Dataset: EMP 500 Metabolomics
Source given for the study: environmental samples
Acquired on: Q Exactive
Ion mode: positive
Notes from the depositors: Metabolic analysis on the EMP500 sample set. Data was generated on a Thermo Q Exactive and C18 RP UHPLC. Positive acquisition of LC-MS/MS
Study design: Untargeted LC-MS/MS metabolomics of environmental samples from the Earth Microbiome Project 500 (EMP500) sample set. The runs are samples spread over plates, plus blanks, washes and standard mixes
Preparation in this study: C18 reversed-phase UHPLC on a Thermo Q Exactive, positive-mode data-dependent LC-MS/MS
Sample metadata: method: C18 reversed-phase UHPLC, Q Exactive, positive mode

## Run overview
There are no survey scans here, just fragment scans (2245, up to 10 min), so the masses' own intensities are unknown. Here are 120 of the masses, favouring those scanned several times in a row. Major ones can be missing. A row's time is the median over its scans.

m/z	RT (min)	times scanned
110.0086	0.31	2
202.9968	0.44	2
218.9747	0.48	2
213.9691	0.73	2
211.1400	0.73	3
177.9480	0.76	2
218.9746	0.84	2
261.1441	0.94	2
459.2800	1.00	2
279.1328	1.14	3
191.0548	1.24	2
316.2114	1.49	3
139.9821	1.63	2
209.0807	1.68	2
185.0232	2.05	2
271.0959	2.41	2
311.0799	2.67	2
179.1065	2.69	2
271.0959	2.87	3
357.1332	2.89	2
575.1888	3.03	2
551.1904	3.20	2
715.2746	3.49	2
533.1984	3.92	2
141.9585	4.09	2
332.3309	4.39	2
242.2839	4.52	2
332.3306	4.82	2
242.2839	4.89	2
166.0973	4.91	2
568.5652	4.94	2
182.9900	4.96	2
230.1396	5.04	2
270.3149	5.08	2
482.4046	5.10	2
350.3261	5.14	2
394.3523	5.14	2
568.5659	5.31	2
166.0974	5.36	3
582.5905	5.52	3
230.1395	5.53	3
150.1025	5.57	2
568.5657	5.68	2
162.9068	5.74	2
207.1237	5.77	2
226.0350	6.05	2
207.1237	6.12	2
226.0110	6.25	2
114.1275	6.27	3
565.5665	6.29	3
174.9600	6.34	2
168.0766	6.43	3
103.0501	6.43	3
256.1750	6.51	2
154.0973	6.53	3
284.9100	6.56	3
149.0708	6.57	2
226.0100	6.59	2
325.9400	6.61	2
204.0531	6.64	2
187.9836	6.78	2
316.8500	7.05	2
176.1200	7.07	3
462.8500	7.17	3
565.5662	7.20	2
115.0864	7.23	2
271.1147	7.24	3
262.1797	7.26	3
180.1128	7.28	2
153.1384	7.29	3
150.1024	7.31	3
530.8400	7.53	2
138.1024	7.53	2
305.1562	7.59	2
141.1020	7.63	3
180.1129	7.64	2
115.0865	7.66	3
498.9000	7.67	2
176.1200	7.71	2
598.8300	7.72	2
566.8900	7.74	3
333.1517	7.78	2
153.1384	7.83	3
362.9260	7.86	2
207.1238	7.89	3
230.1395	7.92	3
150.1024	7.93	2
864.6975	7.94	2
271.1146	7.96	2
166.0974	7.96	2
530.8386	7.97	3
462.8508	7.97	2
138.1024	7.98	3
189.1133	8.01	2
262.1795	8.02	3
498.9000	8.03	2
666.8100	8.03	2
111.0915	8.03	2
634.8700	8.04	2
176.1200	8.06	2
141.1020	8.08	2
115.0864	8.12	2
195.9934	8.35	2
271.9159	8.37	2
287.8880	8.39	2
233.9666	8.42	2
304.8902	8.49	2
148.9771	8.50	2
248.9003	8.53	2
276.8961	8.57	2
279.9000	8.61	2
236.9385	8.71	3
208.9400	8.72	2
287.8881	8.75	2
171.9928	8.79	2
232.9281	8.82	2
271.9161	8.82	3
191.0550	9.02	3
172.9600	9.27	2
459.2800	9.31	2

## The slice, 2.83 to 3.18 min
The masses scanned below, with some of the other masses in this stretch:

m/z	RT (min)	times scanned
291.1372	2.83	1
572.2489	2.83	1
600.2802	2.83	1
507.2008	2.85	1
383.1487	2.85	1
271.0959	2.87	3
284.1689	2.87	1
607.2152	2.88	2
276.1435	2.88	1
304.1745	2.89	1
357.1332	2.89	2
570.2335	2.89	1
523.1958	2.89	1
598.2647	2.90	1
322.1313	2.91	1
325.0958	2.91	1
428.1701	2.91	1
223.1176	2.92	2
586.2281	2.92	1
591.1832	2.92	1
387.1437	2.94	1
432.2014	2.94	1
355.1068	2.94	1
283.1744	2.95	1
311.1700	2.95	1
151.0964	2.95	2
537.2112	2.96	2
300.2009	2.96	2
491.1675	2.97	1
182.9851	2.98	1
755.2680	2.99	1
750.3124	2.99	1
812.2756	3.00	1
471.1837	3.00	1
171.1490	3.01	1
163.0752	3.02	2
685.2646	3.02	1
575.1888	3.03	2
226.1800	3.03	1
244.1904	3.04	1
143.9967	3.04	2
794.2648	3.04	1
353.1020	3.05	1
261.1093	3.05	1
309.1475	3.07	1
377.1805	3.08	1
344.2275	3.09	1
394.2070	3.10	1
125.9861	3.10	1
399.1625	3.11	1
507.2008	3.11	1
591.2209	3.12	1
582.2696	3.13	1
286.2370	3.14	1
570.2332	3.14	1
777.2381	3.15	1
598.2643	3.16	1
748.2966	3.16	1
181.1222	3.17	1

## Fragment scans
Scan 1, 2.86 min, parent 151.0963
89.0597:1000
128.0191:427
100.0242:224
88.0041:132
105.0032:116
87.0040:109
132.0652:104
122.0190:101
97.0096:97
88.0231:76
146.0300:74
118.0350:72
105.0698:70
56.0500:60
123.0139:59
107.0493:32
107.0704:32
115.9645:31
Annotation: Ion formula C6H15O4+; adduct and structure open. A better scan would help confirm this. Some main peaks are unassigned, so the spectrum may be mixed.

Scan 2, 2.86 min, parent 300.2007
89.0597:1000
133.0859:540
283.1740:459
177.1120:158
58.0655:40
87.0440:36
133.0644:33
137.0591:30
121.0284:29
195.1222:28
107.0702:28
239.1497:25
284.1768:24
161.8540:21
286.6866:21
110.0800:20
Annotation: [M+NH4]+ of C12H26O7: Hexaethylene glycol, OCCOCCOCCOCCOCCOCCO. Estimated probability 0.94. Class: Organooxygen compounds.
Ranked candidates for C12H26O7 [M+NH4]+:
Hexaethylene glycol, OCCOCCOCCOCCOCCOCCO, p=0.94
not listed, p=0.06
Annotated peaks:
m/z 283.1740 C12H27O7+
m/z 133.0859 C6H13O3+
m/z 89.0597 C4H9O2+

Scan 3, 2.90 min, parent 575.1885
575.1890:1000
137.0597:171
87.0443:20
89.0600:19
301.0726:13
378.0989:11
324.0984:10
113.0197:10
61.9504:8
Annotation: Ion formula C30H32NaO10+; adduct and structure open. Another ion of the same compound would help confirm this. Estimated probability 0.91.
Annotated peaks:
m/z 575.1890 C30H32NaO10+ precursor
m/z 137.0597 C8H9O2+
m/z 89.0600 C4H9O2+
m/z 87.0443 C4H7O2+

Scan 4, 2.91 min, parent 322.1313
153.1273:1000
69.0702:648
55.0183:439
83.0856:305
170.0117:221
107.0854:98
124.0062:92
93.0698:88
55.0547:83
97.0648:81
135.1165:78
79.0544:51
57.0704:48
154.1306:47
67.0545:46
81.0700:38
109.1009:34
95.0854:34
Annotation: Tentative formulas, best first: C13H24NO6S+ 0.83; C16H21ClN3O2+ 0.13. The first would be C13H23NO6S as [M+H]+. Under C13H24NO6S+: assigned product ions: 170.0117 C3H8NO5S+, 153.1273 C10H17O+, 135.1165 C10H15+, 124.0062 C2H6NO3S+, 107.0854 C8H11+, 97.0648 C6H9O+, 93.0698 C7H9+, 83.0856 C6H11+, 79.0544 C6H7+, 69.0702 C5H9+, 67.0545 C5H7+, 57.0704 C4H9+, 55.0547 C4H7+, 55.0183 C3H3O+. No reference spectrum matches.

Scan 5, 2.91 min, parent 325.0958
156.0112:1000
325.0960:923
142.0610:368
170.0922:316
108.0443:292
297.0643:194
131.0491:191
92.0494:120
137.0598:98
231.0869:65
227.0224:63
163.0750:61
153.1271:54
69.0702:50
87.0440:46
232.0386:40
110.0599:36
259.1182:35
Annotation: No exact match. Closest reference: sulfacytine, CCn1ccc(NS(=O)(=O)c2ccc(N)cc2)nc1=O ([M+H]+ 295.0859), shifted by +30.0106 (+CH2O). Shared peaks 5, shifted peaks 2. Ion C13H17N4O4S+, neutral C13H16N4O4S. The formula is firmer than the structure.
Annotated peaks:
m/z 325.0960 C13H17N4O4S+ precursor
m/z 170.0922 C7H12N3O2+
m/z 156.0112 C6H6NO2S+
m/z 142.0610 C5H8N3O2+
m/z 110.0599 C6H8NO+
m/z 108.0443 C6H6NO+
m/z 92.0494 C6H6N+

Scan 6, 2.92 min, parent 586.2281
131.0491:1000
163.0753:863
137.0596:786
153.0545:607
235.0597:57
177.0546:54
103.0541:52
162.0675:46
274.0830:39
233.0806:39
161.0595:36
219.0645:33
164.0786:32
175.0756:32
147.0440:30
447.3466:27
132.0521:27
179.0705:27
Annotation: By mass alone: 103.0541 C8H7+. Tentative formulas, best first: C30H36NO11+ 0.46. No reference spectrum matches.

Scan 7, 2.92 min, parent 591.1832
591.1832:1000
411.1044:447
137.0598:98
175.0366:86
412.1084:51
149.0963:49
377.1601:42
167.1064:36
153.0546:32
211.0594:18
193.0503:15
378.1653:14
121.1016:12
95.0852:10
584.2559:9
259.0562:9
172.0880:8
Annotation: Ion formula C30H32NaO11+; adduct and structure open. Another ion of the same compound would help confirm this. Estimated probability 0.90.
Annotated peaks:
m/z 591.1832 C30H32NaO11+ precursor
m/z 411.1044 C20H20NaO8+
m/z 377.1601 C20H25O7+
m/z 175.0366 C8H8NaO3+
m/z 167.1064 C10H15O2+
m/z 153.0546 C8H9O3+
m/z 149.0963 C10H13O+
m/z 137.0598 C8H9O2+

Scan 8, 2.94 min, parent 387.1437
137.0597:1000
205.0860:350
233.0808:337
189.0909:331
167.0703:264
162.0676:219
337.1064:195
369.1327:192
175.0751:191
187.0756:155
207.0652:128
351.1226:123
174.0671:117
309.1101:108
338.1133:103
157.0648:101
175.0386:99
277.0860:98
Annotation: Ion formula C21H23O7+; adduct and structure open. Estimated probability 1.00. Class: Furanoid lignans.
Annotated peaks:
m/z 369.1327 C21H21O6+
m/z 351.1226 C21H19O5+
m/z 338.1133 C20H18O5+•
m/z 337.1064 C20H17O5+
m/z 277.0860 C18H13O3+
m/z 233.0808 C13H13O4+
m/z 207.0652 C11H11O4+
m/z 205.0860 C12H13O3+
m/z 189.0909 C12H13O2+
m/z 187.0756 C12H11O2+
m/z 175.0751 C11H11O2+
m/z 175.0386 C10H7O3+
m/z 174.0671 C11H10O2+•
m/z 167.0703 C9H11O3+
m/z 162.0676 C10H10O2+•
m/z 157.0648 C11H9O+
m/z 137.0597 C8H9O2+

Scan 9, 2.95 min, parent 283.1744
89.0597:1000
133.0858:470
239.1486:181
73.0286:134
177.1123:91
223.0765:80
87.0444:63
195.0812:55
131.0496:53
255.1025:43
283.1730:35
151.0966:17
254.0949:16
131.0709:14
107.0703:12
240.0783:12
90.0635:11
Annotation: C12H26O7, seen as [M+H]+. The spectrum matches Hexaethylene glycol, OCCOCCOCCOCCOCCOCCO (MSI level 2).
Annotated peaks:
m/z 283.1730 C12H27O7+ precursor
m/z 239.1486 C10H23O6+
m/z 177.1123 C8H17O4+
m/z 151.0966 C6H15O4+
m/z 133.0858 C6H13O3+
m/z 89.0597 C4H9O2+
m/z 87.0444 C4H7O2+

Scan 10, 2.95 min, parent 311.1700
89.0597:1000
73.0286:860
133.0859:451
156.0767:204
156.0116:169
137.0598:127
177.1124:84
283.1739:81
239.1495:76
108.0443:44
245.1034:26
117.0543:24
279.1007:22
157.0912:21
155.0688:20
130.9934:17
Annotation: C13H27O8+; most likely C13H26O8 as [M+H]+. No structure assigned. Estimated probability 0.96. Class: Carboxylic acids and derivatives.
Ranked candidates for C13H26O8 [M+H]+:
O=COCCOCCOCCOCCOCCOCCO, p=0.57
O=C(O)CCOCCOCCOCCOCCOCCO, p=0.03
not listed, p=0.40
Annotated peaks:
m/z 283.1739 C12H27O7+
m/z 239.1495 C10H23O6+
m/z 177.1124 C8H17O4+
m/z 137.0598 C8H9O2+
m/z 133.0859 C6H13O3+
m/z 89.0597 C4H9O2+
m/z 73.0286 C3H5O2+

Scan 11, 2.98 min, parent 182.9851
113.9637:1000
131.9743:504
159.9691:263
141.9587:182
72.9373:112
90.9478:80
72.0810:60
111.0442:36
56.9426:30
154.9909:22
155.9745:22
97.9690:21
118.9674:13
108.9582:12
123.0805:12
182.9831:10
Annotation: Likely inorganic or metal-containing ion. Estimated probability 0.80.

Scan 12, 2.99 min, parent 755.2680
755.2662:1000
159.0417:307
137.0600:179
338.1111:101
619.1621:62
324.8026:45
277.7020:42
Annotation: No formula scored well. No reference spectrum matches.

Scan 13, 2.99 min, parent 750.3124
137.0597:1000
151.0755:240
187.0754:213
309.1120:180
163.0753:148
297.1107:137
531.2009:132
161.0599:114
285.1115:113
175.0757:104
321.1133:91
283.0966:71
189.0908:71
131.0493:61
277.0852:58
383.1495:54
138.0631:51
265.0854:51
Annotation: Tentative formulas, best first: C28H52N3O20+ 0.20; C40H48NO13+ 0.19. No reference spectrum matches.

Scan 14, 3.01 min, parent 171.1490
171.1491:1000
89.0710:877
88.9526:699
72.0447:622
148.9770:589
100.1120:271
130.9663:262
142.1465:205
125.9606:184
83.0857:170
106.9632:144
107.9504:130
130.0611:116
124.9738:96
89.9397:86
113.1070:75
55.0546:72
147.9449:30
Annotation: C9H19N2O+; most likely C9H18N2O as [M+H]+. No structure assigned.

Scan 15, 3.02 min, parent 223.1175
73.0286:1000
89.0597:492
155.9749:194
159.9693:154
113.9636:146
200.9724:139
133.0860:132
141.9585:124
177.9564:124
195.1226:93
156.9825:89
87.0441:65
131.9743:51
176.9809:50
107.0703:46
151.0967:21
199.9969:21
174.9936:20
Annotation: Tentatively 2-[2-[2-(2-hydroxyethoxy)ethoxy]ethoxy]ethyl formate, O=COCCOCCOCCOCCO (C9H18O6, [M+H]+). Estimated probability 0.51. Class: Carboxylic acids and derivatives.
Ranked candidates for C9H18O6 [M+H]+:
2-[2-[2-(2-hydroxyethoxy)ethoxy]ethoxy]ethyl formate, O=COCCOCCOCCOCCO, p=0.51
not listed, p=0.49
Annotated peaks:
m/z 195.1226 C8H19O5+
m/z 133.0860 C6H13O3+
m/z 107.0703 C4H11O3+
m/z 89.0597 C4H9O2+
m/z 87.0441 C4H7O2+
m/z 73.0286 C3H5O2+

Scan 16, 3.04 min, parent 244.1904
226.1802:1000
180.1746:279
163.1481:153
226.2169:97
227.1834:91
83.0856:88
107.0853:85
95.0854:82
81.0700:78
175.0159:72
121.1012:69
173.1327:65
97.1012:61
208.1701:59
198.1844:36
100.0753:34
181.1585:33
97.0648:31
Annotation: C13H26NO3+; most likely C13H25NO3 as [M+H]+. No structure assigned. Estimated probability 0.96.
Ranked candidates for C13H25NO3 [M+H]+:
13-amino-13-oxotridecanoic acid, NC(=O)CCCCCCCCCCCC(=O)O (in silico), p=0.21
not listed, p=0.79
Annotated peaks:
m/z 226.1802 C13H24NO2+
m/z 208.1701 C13H22NO+
m/z 180.1746 C12H22N+
m/z 173.1327 C13H17+
m/z 163.1481 C12H19+
m/z 121.1012 C9H13+
m/z 107.0853 C8H11+
m/z 97.1012 C7H13+
m/z 95.0854 C7H11+
m/z 83.0856 C6H11+
m/z 81.0700 C6H9+

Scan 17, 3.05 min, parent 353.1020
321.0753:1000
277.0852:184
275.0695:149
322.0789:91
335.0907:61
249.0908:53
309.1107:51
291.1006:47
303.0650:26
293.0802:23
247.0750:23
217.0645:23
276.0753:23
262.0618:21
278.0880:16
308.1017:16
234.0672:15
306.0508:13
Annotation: C20H17O6+; most likely C20H16O6 as [M+H]+. No structure assigned. Estimated probability 0.98.
Annotated peaks:
m/z 335.0907 C20H15O5+
m/z 321.0753 C19H13O5+
m/z 309.1107 C19H17O4+
m/z 291.1006 C19H15O3+
m/z 277.0852 C18H13O3+
m/z 275.0695 C18H11O3+
m/z 249.0908 C17H13O2+

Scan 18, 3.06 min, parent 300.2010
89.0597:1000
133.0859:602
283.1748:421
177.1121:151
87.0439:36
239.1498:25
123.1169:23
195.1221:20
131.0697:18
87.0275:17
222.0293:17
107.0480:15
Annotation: [M+NH4]+ of C12H26O7: Hexaethylene glycol, OCCOCCOCCOCCOCCOCCO. Estimated probability 0.94.
Ranked candidates for C12H26O7 [M+NH4]+:
Hexaethylene glycol, OCCOCCOCCOCCOCCOCCO, p=0.94
not listed, p=0.06
Annotated peaks:
m/z 283.1748 C12H27O7+
m/z 133.0859 C6H13O3+
m/z 89.0597 C4H9O2+

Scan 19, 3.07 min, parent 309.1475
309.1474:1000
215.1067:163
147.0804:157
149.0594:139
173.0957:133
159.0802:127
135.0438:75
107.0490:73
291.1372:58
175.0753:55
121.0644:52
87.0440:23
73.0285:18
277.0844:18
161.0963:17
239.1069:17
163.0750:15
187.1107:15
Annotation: Ion formula C20H21O3+; adduct and structure open. Estimated probability 1.00.
Annotated peaks:
m/z 309.1474 C20H21O3+ precursor
m/z 291.1372 C20H19O2+
m/z 239.1069 C16H15O2+
m/z 215.1067 C14H15O2+
m/z 187.1107 C13H15O+
m/z 175.0753 C11H11O2+
m/z 173.0957 C12H13O+
m/z 163.0750 C10H11O2+
m/z 161.0963 C11H13O+
m/z 159.0802 C11H11O+
m/z 149.0594 C9H9O2+
m/z 147.0804 C10H11O+
m/z 135.0438 C8H7O2+
m/z 121.0644 C8H9O+
m/z 107.0490 C7H7O+
m/z 87.0440 C4H7O2+
m/z 73.0285 C3H5O2+

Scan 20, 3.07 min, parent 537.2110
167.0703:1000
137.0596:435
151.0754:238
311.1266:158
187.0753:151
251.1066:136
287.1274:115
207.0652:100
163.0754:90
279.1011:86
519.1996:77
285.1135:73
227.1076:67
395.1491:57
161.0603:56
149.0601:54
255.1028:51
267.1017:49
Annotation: Best ion formula, uncertain: C30H33O9+. Estimated probability 0.81.
Ranked candidates for C30H32O9 [M+H]+:
Isolappaol A, COc1cc(CC2COC(=O)C2Cc2cc(OC)c3c(c2)C(CO)C(c2ccc(O)c(OC)c2)O3)ccc1O, p=0.14
COc1cc(C2Oc3c(OC)cc(C4OCC5C(c6ccc(O)c(OC)c6)OCC45)cc3C2CO)ccc1O, p=0.07
COc1cc(CC2COC(=O)C2Cc2cc(OC)c3c(c2)OC(c2ccc(O)c(OC)c2)C3CO)ccc1O, p=0.03
not listed, p=0.76
Annotated peaks:
m/z 519.1996 C30H31O8+
m/z 395.1491 C23H23O6+
m/z 311.1266 C19H19O4+
m/z 287.1274 C17H19O4+
m/z 285.1135 C17H17O4+
m/z 279.1011 C18H15O3+
m/z 267.1017 C17H15O3+
m/z 255.1028 C16H15O3+
m/z 251.1066 C17H15O2+
m/z 227.1076 C15H15O2+
m/z 207.0652 C11H11O4+
m/z 187.0753 C12H11O2+
m/z 167.0703 C9H11O3+
m/z 163.0754 C10H11O2+
m/z 161.0603 C10H9O2+
m/z 151.0754 C9H11O2+
m/z 149.0601 C9H9O2+
m/z 137.0596 C8H9O2+

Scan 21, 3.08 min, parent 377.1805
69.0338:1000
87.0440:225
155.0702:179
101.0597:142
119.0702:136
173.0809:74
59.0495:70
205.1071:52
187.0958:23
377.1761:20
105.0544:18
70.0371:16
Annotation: C17H29O9+; most likely C17H28O9 as [M+H]+. No structure assigned. Estimated probability 0.97. Class: Carboxylic acids and derivatives.
Ranked candidates for C17H28O9 [M+H]+:
COC(=O)CC(C)OC(=O)CC(C)OC(=O)CC(C)OC(=O)CC(C)O (in silico), p=0.15
COC(C)CC(=O)OC(C)CC(=O)OC(C)CC(=O)OC(C)CC(=O)O (in silico), p=0.03
not listed, p=0.82
Annotated peaks:
m/z 377.1761 C17H29O9+ precursor
m/z 205.1071 C9H17O5+
m/z 173.0809 C8H13O4+
m/z 155.0702 C8H11O3+
m/z 119.0702 C5H11O3+
m/z 101.0597 C5H9O2+
m/z 87.0440 C4H7O2+
m/z 69.0338 C4H5O+
m/z 59.0495 C3H7O+

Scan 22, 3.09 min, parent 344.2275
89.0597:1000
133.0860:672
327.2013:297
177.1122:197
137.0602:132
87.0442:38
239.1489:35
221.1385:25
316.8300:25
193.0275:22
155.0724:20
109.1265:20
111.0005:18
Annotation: [M+NH4]+ of C14H30O8: heptaethylene glycol, OCCOCCOCCOCCOCCOCCOCCO. Estimated probability 0.95. Class: Organooxygen compounds.
Ranked candidates for C14H30O8 [M+NH4]+:
heptaethylene glycol, OCCOCCOCCOCCOCCOCCOCCO, p=0.95
not listed, p=0.05
Annotated peaks:
m/z 327.2013 C14H31O8+
m/z 177.1122 C8H17O4+
m/z 137.0602 C8H9O2+
m/z 133.0860 C6H13O3+
m/z 89.0597 C4H9O2+

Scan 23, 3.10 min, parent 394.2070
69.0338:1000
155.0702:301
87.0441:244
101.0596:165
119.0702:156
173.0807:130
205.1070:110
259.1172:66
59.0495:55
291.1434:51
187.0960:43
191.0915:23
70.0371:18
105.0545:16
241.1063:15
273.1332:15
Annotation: Appears at about the same time as scan 21, and the two masses fit one molecule, C17H28O9, as [M+H]+ there and [M+NH4]+ here. That would make the ion C17H32NO9+.
Ranked candidates for C17H28O9 [M+NH4]+:
COC(=O)CC(C)OC(=O)CC(C)OC(=O)CC(C)OC(=O)CC(C)O (in silico), p=0.18
not listed, p=0.82
Annotated peaks:
m/z 291.1434 C13H23O7+
m/z 259.1172 C12H19O6+
m/z 205.1070 C9H17O5+
m/z 187.0960 C9H15O4+
m/z 173.0807 C8H13O4+
m/z 155.0702 C8H11O3+
m/z 119.0702 C5H11O3+
m/z 101.0596 C5H9O2+
m/z 87.0441 C4H7O2+
m/z 69.0338 C4H5O+
m/z 59.0495 C3H7O+

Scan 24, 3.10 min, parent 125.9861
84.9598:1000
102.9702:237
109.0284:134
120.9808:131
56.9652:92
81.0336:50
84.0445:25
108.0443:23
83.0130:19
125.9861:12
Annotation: Probably not a sample metabolite as such: calcium adduct ion, CaC3H4NO2+. Estimated probability 0.65.

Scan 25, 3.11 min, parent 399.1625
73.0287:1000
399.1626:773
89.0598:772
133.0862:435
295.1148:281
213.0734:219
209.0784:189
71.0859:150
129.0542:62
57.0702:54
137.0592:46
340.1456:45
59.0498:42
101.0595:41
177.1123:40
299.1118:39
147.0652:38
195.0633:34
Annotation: Comes out with scan 21, and the two masses fit one molecule, C17H28O9, as [M+H]+ there and [M+Na]+ here. The ion is then C17H28NaO9+.
Ranked candidates for C17H28O9 [M+Na]+:
COC(=O)CC(C)OC(=O)CC(C)OC(=O)CC(C)OC(=O)CC(C)O (in silico), p=0.16
not listed, p=0.84
Annotated peaks:
m/z 399.1626 C17H28NaO9+ precursor
m/z 295.1148 C13H20NaO6+
m/z 213.0734 C8H14NaO5+
m/z 209.0784 C9H14NaO4+
m/z 177.1123 C8H17O4+
m/z 137.0592 C8H9O2+
m/z 133.0862 C6H13O3+
m/z 129.0542 C6H9O3+
m/z 101.0595 C5H9O2+
m/z 89.0598 C4H9O2+
m/z 73.0287 C3H5O2+
m/z 71.0859 C5H11+
m/z 59.0498 C3H7O+
m/z 57.0702 C4H9+

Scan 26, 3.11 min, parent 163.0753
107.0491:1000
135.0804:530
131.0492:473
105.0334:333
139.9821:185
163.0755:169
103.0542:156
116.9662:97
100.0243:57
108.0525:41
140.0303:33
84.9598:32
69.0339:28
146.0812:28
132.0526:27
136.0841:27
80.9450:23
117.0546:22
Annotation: Ion formula C10H11O2+; adduct and structure open. May be an in-source fragment. Estimated probability 1.00.
Annotated peaks:
m/z 163.0755 C10H11O2+ precursor
m/z 135.0804 C9H11O+
m/z 131.0492 C9H7O+
m/z 107.0491 C7H7O+
m/z 105.0334 C7H5O+
m/z 103.0542 C8H7+

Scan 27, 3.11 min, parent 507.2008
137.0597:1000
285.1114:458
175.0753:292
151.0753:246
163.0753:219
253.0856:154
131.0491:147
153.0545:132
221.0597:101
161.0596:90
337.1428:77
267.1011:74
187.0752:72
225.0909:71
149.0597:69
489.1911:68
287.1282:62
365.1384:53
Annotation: C29H31O8+; most likely C29H30O8 as [M+H]+. No structure assigned. Estimated probability 0.93.
Annotated peaks:
m/z 489.1911 C29H29O7+
m/z 365.1384 C22H21O5+
m/z 337.1428 C21H21O4+
m/z 287.1282 C17H19O4+
m/z 285.1114 C17H17O4+
m/z 267.1011 C17H15O3+
m/z 253.0856 C16H13O3+
m/z 225.0909 C15H13O2+
m/z 221.0597 C15H9O2+
m/z 187.0752 C12H11O2+
m/z 175.0753 C11H11O2+
m/z 163.0753 C10H11O2+
m/z 161.0596 C10H9O2+
m/z 153.0545 C8H9O3+
m/z 151.0753 C9H11O2+
m/z 149.0597 C9H9O2+
m/z 137.0597 C8H9O2+
m/z 131.0491 C9H7O+

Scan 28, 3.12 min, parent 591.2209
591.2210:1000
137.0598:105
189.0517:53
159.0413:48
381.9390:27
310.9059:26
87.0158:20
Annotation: Best ion formula, uncertain: C31H36NaO10+. A better scan would help confirm this. Estimated probability 0.61.
Annotated peaks:
m/z 591.2210 C31H36NaO10+ precursor
m/z 189.0517 C9H10NaO3+
m/z 159.0413 C8H8NaO2+
m/z 137.0598 C8H9O2+

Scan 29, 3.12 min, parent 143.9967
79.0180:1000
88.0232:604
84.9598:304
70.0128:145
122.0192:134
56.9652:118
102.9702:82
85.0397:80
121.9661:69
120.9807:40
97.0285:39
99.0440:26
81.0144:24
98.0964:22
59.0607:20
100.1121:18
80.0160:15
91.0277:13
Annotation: By mass alone: 79.0180 C5H3O+. No formula scored well. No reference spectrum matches.

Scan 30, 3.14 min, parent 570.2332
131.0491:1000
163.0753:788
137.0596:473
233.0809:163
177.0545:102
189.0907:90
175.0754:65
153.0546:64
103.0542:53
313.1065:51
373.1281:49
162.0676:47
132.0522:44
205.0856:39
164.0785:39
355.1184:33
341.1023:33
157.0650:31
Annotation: C30H36NO10+; most likely C30H32O10 as [M+NH4]+. No structure assigned. Estimated probability 0.98.
Annotated peaks:
m/z 373.1281 C20H21O7+
m/z 313.1065 C18H17O5+
m/z 233.0809 C13H13O4+
m/z 189.0907 C12H13O2+
m/z 177.0545 C10H9O3+
m/z 175.0754 C11H11O2+
m/z 163.0753 C10H11O2+
m/z 153.0546 C8H9O3+
m/z 137.0596 C8H9O2+
m/z 131.0491 C9H7O+
m/z 103.0542 C8H7+

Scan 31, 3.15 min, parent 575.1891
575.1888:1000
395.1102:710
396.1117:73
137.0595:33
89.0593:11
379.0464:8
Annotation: Best ion formula, uncertain: C30H32NaO10+. Estimated probability 0.81.
Annotated peaks:
m/z 575.1888 C30H32NaO10+ precursor
m/z 137.0595 C8H9O2+

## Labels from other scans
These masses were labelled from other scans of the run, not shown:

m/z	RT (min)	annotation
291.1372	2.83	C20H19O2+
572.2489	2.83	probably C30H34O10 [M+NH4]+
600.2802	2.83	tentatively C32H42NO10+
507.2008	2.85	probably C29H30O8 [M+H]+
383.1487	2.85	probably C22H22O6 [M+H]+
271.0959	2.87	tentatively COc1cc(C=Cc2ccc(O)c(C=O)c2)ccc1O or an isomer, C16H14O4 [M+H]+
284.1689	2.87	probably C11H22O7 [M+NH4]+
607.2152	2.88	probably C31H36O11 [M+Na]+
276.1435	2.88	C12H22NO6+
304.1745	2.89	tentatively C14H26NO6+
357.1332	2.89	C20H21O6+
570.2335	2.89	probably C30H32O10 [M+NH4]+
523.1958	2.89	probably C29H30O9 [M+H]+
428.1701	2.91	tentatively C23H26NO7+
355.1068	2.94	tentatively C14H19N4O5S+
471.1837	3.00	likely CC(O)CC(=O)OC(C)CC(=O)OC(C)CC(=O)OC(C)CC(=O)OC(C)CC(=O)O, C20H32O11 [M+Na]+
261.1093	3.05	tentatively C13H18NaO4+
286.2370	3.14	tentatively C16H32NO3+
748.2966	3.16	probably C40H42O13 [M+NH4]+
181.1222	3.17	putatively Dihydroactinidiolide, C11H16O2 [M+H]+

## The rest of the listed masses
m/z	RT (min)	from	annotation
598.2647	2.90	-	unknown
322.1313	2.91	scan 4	unknown
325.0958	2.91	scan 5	probably C13H16N4O4S [M+H]+
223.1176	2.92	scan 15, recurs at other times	tentatively 2-[2-[2-(2-hydroxyethoxy)ethoxy]ethoxy]ethyl formate, C9H18O6 [M+H]+, usually a lab contaminant (perhaps background, or a peak's tail)
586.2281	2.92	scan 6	unknown
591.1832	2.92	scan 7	probably C30H32NaO11+
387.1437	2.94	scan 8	C21H23O7+
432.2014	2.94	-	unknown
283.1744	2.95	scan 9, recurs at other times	putatively Hexaethylene glycol, C12H26O7 [M+H]+, usually a lab contaminant (perhaps background, or a peak's tail)
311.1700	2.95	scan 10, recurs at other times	probably C13H26O8 [M+H]+ (perhaps background, or a peak's tail)
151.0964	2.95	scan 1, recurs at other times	probably C6H15O4+ (the spectrum may be mixed) (perhaps background, or a peak's tail)
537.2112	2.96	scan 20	tentatively C30H33O9+
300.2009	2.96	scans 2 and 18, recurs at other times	Hexaethylene glycol, C12H26O7 [M+NH4]+, usually a lab contaminant (perhaps background, or a peak's tail)
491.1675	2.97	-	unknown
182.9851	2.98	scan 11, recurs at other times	probably an inorganic or metal-containing ion (perhaps background, or a peak's tail)
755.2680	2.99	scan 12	unknown
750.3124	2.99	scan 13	unknown
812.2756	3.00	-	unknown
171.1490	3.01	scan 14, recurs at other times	probably C9H18N2O [M+H]+ (perhaps background, or a peak's tail)
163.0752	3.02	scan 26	C10H11O2+
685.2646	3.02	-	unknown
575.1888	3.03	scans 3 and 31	probably C30H32NaO10+
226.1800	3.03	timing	probably [M+H-H2O]+ of the molecule that gives 244.1904 (C13H25NO3)
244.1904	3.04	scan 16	probably C13H25NO3 [M+H]+
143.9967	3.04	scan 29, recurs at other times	unknown (perhaps background, or a peak's tail)
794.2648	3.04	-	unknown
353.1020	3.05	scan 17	probably C20H16O6 [M+H]+
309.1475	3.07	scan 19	C20H21O3+
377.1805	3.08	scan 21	probably C17H28O9 [M+H]+
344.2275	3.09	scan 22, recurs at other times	heptaethylene glycol, C14H30O8 [M+NH4]+, usually a lab contaminant (perhaps background, or a peak's tail)
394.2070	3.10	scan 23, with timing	probably [M+NH4]+ of the molecule that gives 377.1805 (C17H28O9)
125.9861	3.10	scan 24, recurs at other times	probably a calcium adduct ion (perhaps background, or a peak's tail)
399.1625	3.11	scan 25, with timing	probably [M+Na]+ of the molecule that gives 377.1805 (C17H28O9)
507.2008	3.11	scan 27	probably C29H30O8 [M+H]+
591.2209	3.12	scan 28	tentatively C31H36NaO10+
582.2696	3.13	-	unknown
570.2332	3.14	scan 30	probably C30H32O10 [M+NH4]+
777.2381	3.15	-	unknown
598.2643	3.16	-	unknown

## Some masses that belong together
- At 3.04 min, 2 masses probably come from one molecule, C13H25NO3: 244.1904 [M+H]+ and 226.1800 [M+H-H2O]+.
- At 3.08 min, 3 masses probably come from one molecule, C17H28O9: 377.1805 [M+H]+, 399.1625 [M+Na]+ and 394.2070 [M+NH4]+.